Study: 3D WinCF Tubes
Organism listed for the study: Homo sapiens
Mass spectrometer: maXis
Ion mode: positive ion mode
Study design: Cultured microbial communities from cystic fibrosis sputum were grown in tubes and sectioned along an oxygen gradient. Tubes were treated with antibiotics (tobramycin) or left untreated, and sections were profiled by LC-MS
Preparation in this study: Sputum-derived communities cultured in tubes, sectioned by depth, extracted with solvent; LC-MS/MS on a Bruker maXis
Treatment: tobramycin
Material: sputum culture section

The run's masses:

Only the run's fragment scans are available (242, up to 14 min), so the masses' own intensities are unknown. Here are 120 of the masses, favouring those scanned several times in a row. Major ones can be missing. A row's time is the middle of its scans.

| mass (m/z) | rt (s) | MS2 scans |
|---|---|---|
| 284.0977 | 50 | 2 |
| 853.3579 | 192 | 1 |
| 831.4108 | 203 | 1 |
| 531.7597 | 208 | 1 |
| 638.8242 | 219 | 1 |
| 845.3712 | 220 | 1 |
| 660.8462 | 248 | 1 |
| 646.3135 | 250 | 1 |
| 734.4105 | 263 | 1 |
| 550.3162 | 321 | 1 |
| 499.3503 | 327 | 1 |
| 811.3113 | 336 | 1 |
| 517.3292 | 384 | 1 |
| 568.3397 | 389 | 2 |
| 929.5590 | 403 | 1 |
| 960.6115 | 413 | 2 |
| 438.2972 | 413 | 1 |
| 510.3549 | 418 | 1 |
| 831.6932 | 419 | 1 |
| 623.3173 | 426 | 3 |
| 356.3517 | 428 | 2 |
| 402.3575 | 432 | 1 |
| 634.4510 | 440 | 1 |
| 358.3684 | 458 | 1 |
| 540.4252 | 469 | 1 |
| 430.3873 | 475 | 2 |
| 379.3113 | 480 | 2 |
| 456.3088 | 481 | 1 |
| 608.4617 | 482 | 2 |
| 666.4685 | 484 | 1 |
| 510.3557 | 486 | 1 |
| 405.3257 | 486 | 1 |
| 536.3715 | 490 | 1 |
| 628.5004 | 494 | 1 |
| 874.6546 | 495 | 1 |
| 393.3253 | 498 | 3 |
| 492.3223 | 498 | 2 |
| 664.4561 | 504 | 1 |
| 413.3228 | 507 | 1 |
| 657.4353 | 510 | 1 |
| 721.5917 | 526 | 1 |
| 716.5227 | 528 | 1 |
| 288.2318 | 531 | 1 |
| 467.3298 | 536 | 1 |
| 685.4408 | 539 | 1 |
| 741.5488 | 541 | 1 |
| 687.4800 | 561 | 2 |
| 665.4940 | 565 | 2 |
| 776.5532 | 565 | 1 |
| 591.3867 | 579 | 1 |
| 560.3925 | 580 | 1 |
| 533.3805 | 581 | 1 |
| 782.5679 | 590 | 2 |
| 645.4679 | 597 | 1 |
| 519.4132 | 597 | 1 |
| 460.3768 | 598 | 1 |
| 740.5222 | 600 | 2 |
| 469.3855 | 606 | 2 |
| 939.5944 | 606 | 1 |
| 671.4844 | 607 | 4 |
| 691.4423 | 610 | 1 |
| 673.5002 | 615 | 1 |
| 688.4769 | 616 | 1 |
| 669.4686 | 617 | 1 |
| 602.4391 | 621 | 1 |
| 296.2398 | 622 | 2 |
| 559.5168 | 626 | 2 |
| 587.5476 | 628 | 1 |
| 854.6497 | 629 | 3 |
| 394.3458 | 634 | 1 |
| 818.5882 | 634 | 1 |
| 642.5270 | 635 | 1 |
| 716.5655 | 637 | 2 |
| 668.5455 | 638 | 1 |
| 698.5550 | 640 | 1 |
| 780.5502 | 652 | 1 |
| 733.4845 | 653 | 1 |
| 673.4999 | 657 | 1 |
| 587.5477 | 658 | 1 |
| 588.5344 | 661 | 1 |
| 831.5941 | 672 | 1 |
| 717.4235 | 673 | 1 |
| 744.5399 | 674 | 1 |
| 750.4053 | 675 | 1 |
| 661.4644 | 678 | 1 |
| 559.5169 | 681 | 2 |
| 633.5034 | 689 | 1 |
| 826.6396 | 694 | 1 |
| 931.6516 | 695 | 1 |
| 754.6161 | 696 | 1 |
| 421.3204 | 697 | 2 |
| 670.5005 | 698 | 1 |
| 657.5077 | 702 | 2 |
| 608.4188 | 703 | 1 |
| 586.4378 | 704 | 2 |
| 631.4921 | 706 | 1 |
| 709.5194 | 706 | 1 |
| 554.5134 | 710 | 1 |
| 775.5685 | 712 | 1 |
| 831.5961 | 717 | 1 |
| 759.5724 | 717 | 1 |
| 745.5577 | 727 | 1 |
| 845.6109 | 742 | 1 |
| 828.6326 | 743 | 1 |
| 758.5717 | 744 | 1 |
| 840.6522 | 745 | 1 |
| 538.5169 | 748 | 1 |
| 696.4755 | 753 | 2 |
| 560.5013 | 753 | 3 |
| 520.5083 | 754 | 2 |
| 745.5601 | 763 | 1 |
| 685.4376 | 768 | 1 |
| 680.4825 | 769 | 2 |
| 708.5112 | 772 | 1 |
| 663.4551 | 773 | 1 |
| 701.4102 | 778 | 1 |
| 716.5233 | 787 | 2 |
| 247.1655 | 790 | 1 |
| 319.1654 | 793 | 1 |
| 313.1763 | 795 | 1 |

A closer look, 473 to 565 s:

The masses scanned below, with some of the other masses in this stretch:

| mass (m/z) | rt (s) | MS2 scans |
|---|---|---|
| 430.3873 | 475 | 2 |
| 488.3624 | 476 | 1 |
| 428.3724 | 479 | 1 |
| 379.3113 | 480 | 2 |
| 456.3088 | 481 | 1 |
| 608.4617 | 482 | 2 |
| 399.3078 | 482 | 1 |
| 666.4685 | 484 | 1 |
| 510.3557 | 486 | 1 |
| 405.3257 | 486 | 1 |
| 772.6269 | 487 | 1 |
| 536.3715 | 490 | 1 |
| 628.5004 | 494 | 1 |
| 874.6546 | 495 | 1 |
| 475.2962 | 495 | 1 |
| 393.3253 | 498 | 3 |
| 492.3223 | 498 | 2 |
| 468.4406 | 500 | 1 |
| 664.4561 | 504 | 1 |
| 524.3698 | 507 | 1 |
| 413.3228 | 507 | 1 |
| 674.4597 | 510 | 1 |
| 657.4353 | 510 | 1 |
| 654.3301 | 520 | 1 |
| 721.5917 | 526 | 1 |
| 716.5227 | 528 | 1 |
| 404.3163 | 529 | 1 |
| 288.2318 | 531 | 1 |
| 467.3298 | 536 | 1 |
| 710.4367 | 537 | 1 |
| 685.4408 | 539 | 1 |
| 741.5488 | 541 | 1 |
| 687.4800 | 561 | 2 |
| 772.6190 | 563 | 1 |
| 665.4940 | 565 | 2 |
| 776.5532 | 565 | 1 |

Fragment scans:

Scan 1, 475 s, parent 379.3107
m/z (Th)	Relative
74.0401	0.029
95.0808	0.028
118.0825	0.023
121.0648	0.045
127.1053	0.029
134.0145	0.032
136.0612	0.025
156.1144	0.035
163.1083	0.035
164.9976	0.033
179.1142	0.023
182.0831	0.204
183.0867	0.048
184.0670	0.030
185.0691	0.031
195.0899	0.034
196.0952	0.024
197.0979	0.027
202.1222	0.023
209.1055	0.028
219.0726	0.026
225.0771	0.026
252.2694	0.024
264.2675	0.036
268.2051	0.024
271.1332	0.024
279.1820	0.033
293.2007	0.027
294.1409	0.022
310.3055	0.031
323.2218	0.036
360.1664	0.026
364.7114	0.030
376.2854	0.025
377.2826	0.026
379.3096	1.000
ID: Tentative composition C24H40N2Na+. This scan alone may not settle the call.

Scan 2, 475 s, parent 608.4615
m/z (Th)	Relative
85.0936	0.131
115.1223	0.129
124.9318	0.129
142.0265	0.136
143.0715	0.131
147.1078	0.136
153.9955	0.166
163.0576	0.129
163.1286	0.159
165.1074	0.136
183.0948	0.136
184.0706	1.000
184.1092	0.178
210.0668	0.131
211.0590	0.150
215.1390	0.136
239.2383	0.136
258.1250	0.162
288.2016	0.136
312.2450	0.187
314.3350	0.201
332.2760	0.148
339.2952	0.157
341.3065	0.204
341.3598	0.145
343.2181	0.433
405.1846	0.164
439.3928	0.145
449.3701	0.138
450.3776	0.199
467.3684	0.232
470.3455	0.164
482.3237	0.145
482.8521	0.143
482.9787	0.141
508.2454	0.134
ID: Tentative composition C32H67NO7P+.

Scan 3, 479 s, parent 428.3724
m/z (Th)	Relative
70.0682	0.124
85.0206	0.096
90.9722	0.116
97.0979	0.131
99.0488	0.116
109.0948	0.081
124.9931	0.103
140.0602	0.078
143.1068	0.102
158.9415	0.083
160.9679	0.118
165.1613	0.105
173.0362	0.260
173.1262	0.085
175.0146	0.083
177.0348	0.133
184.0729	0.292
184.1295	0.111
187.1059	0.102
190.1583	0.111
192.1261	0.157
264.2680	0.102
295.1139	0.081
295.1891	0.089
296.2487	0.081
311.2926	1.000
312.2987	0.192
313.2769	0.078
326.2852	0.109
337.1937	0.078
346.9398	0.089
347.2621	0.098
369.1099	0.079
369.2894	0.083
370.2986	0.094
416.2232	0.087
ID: Tentative composition C25H50NO4+.

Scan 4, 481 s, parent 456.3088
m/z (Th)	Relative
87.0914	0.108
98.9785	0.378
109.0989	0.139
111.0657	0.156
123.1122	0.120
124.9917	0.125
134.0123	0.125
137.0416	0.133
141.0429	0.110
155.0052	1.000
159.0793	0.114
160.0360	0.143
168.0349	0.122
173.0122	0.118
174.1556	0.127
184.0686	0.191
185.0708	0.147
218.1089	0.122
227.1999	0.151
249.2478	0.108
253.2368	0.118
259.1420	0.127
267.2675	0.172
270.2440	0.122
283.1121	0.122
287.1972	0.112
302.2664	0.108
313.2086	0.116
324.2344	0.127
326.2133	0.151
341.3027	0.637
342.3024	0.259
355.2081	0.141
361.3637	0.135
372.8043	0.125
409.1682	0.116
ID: Tentative composition C21H47NO7P+.

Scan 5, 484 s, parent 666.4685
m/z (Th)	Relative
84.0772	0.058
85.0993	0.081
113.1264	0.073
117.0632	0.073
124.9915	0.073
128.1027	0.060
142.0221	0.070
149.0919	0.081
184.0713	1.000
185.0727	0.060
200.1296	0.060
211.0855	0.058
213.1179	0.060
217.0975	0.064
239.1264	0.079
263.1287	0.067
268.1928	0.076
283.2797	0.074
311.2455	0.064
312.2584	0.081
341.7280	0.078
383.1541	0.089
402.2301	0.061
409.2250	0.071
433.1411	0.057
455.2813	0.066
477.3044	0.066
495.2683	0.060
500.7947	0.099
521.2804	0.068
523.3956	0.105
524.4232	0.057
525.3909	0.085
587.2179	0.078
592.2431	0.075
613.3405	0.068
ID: Tentative composition C34H69NO9P+. (p = 0.78).
Peak assignments:
m/z 525.3909 C27H58O7P+
m/z 524.4232 C31H59NO3P+
m/z 523.3956 C31H55O6+
m/z 495.2683 C23H44O9P+
m/z 263.1287 C15H19O4+
m/z 239.1264 C13H19O4+
m/z 217.0975 C10H18O3P+

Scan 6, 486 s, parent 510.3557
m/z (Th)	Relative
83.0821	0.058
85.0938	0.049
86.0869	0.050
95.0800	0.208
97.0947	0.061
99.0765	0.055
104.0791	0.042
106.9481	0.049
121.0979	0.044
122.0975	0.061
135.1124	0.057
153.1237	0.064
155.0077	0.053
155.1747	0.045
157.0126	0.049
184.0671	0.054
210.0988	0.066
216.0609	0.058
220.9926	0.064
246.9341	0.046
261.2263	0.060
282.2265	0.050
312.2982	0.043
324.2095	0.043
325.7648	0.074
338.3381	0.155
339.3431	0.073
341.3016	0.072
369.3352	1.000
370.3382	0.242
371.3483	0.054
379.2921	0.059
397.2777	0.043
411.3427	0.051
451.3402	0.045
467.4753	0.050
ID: Level 3: LPE 20:0 | C25H52NO7P | [M+H]+. Branching and the place of the chain on the backbone are not determined.
Peak assignments:
m/z 411.3427 C25H47O4+
m/z 371.3483 C23H47O3+
m/z 369.3352 C23H45O3+
m/z 341.3016 C21H41O3+
m/z 338.3381 C22H44NO+
m/z 216.0609 C5H15NO6P+

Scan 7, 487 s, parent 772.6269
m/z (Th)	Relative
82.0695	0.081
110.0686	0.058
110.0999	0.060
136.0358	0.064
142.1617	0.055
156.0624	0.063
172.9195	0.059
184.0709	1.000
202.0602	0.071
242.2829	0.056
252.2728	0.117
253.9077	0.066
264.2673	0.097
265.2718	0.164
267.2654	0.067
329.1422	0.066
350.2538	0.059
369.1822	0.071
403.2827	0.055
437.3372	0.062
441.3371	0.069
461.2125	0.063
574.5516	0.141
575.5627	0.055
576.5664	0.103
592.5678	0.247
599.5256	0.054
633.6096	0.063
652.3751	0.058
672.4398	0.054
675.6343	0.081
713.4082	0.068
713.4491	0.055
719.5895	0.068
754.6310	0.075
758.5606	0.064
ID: A weak lead: PC O-36:2, C44H86NO7P, [M+H]+. This scan alone may not settle the call. (p = 0.65).
Peak assignments:
m/z 719.5895 C41H84O7P+
m/z 576.5664 C38H74NO2+
m/z 574.5516 C38H72NO2+
m/z 437.3372 C23H50O5P+
m/z 403.2827 C25H39O4+
m/z 267.2654 C18H35O+
m/z 264.2673 C18H34N+
m/z 242.2829 C16H36N+

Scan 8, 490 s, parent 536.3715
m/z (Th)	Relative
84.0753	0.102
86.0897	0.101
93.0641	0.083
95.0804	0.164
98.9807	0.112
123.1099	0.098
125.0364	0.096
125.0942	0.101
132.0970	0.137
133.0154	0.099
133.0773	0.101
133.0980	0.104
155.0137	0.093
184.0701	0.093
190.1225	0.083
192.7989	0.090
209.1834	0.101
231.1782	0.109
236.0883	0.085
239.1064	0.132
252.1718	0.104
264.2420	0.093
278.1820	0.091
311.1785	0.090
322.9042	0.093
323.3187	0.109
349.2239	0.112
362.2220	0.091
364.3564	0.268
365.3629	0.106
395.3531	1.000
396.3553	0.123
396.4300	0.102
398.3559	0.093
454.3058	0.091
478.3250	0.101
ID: The ion is C27H55NO7P+. (p = 0.97). Class: Glycerophospholipids.
Peak assignments:
m/z 478.3250 C24H49NO6P+
m/z 454.3058 C25H45NO4P+
m/z 395.3531 C25H47O3+
m/z 364.3564 C24H46NO+
m/z 239.1064 C16H15O2+
m/z 190.1225 C12H16NO+
m/z 125.0364 C3H10O3P+

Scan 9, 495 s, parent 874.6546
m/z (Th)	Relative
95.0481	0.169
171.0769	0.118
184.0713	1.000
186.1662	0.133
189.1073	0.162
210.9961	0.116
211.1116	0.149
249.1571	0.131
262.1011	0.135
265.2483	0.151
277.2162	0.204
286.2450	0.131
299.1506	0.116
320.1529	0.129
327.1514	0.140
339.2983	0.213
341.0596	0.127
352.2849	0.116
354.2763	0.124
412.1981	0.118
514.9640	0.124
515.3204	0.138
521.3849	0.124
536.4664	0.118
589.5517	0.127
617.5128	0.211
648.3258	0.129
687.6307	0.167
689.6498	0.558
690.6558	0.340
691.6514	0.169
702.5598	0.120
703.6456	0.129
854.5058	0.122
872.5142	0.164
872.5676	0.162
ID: Fragments are those of a phosphatidylserine. Mass fits PS 42:1, C48H92NO10P, as [M+H]+. Sum composition; the individual chains are not resolved.
Peak assignments:
m/z 690.6558 C41H89NO4P+
m/z 689.6498 C42H90O4P+
m/z 687.6307 C45H83O4+
m/z 617.5128 C39H69O5+
m/z 589.5517 C39H73O3+
m/z 536.4664 C33H62NO4+
m/z 521.3849 C31H53O6+
m/z 352.2849 C21H38NO3+
m/z 277.2162 C18H29O2+
m/z 211.1116 C15H15O+
m/z 171.0769 C5H16O4P+
m/z 95.0481 C6H7O+

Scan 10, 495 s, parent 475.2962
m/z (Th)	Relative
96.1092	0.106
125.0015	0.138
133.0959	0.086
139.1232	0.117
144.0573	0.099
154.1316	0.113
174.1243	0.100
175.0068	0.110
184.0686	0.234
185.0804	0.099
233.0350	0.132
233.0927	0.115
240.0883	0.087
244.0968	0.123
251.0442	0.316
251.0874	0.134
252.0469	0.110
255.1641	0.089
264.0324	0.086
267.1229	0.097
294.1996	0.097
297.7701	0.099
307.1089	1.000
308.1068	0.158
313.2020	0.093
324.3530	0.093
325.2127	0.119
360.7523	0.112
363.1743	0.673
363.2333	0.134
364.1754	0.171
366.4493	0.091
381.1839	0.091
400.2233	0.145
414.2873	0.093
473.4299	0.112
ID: Tentative composition C28H44O4P+. This scan alone may not settle the call.

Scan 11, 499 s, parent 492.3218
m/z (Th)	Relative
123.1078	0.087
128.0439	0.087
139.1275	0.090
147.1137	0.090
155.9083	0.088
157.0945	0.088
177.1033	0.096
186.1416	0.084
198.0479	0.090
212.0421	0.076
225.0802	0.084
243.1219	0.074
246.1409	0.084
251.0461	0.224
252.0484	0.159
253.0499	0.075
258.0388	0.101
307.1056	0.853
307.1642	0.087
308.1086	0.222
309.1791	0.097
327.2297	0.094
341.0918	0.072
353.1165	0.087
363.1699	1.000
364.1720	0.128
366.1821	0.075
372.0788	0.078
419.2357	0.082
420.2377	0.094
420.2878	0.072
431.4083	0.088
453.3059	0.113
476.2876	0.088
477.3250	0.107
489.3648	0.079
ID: Tentative composition C28H47NO4P+. This ion alone may not settle the call. (p = 0.70).
Peak assignments:
m/z 476.2876 C27H43NO4P+
m/z 419.2357 C24H36O4P+
m/z 366.1821 C19H29NO4P+
m/z 363.1699 C20H28O4P+
m/z 307.1056 C16H20O4P+

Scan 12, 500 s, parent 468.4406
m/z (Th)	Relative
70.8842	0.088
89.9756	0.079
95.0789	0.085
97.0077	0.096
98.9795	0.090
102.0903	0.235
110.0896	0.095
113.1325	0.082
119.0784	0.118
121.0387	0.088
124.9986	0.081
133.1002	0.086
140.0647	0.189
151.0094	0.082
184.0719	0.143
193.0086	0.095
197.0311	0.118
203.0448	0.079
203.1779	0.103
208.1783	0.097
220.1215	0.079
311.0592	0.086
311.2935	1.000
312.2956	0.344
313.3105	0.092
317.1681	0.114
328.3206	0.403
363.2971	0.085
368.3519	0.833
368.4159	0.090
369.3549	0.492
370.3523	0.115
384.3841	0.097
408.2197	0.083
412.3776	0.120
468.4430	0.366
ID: Tentative composition C29H58NO3+. (p = 0.83).
Peak assignments:
m/z 468.4430 precursor
m/z 412.3776 C25H50NO3+
m/z 384.3841 C24H50NO2+
m/z 368.3519 C23H46NO2+
m/z 328.3206 C20H42NO2+
m/z 313.3105 C20H41O2+
m/z 311.2935 C20H39O2+
m/z 203.1779 C15H23+
m/z 133.1002 C10H13+
m/z 113.1325 C8H17+
m/z 102.0903 C5H12NO+

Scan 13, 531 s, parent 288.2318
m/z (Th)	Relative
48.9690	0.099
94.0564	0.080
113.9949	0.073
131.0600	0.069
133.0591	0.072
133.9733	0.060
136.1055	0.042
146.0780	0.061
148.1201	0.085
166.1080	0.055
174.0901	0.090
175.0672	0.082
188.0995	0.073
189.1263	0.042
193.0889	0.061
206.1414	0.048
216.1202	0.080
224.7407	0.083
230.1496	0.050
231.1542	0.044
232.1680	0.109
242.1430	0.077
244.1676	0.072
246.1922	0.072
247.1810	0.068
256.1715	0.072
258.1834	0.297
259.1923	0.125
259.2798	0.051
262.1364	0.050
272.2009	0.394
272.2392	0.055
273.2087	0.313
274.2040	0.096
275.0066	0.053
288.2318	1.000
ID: Tentative composition C19H30NO+.

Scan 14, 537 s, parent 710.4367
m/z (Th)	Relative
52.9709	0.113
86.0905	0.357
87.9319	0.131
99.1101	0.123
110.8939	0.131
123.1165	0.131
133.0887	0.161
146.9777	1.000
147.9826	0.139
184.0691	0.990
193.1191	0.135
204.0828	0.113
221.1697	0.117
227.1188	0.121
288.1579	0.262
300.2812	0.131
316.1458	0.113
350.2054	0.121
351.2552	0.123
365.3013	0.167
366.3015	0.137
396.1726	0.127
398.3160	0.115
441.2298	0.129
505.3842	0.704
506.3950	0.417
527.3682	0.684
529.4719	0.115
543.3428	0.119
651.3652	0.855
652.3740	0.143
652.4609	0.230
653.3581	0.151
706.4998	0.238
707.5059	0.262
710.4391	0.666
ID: Tentative composition C36H66NNaO9P+. This ion alone may not settle the call. (p = 0.78).
Peak assignments:
m/z 710.4391 precursor
m/z 651.3652 C33H57NaO9P+
m/z 396.1726 C14H32NNaO8P+
m/z 204.0828 C6H15NNaO5+
m/z 193.1191 C10H18NaO2+
m/z 123.1165 C9H15+

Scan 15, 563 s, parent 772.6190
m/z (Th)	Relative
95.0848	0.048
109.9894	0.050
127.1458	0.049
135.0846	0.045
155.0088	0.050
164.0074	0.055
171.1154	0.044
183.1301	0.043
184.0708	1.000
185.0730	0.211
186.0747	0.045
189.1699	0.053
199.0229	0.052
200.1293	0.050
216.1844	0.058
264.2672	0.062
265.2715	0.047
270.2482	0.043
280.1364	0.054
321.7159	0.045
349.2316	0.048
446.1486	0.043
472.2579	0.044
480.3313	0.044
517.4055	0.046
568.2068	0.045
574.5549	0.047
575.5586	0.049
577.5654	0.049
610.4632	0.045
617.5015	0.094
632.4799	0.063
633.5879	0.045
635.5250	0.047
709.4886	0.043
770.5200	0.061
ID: Level 3: PC O-36:2 | C44H86NO7P | [M+H]+.
Peak assignments:
m/z 633.5879 C38H82O4P+
m/z 577.5654 C42H73+
m/z 574.5549 C38H72NO2+
m/z 264.2672 C18H34N+
m/z 171.1154 C13H15+
m/z 155.0088 C3H8O5P+
m/z 95.0848 C7H11+

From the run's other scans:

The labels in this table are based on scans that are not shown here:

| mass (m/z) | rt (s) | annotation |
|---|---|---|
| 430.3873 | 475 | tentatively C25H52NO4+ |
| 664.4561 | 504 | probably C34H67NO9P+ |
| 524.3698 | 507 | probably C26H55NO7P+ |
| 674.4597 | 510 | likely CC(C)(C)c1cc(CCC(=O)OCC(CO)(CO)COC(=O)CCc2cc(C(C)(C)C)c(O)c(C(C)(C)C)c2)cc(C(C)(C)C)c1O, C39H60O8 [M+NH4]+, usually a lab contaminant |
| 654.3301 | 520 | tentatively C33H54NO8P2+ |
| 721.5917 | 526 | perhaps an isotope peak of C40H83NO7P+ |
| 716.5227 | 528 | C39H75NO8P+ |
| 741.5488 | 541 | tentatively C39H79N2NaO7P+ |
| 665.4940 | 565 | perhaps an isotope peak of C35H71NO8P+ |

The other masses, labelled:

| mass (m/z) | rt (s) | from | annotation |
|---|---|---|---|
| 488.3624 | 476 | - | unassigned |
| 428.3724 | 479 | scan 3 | tentatively C25H50NO4+ |
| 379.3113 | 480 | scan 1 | tentatively C24H40N2Na+ |
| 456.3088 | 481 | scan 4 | tentatively C21H47NO7P+ |
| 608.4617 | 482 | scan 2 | tentatively C32H67NO7P+ |
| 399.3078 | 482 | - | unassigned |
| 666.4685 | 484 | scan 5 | tentatively C34H69NO9P+ |
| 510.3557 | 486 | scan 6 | LPE 20:0, C25H52NO7P [M+H]+ |
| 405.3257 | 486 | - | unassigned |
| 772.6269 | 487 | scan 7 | tentatively PC O-36:2, C44H86NO7P [M+H]+ |
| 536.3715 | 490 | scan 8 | C27H55NO7P+ |
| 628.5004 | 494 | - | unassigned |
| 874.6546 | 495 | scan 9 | PS 42:1, C48H92NO10P [M+H]+ |
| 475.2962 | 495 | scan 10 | tentatively C28H44O4P+ |
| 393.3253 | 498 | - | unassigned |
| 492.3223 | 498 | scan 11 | tentatively C28H47NO4P+ |
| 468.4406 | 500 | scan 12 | tentatively C29H58NO3+ |
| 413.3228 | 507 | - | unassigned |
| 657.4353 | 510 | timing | probably [M+H]+ of the molecule that gives 674.4597 (C39H60O8), usually a lab contaminant |
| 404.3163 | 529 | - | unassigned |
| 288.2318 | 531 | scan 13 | tentatively C19H30NO+ |
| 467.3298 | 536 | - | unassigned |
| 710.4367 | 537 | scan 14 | tentatively C36H66NNaO9P+ |
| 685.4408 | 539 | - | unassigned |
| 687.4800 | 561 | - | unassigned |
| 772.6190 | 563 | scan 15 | PC O-36:2, C44H86NO7P [M+H]+ |
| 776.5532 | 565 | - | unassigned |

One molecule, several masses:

- At 510 s, 2 masses probably come from one molecule, likely CC(C)(C)c1cc(CCC(=O)OCC(CO)(CO)COC(=O)CCc2cc(C(C)(C)C)c(O)c(C(C)(C)C)c2)cc(C(C)(C)C)c1O (C39H60O8), usually a lab contaminant: 674.4597 [M+NH4]+ and 657.4353 [M+H]+.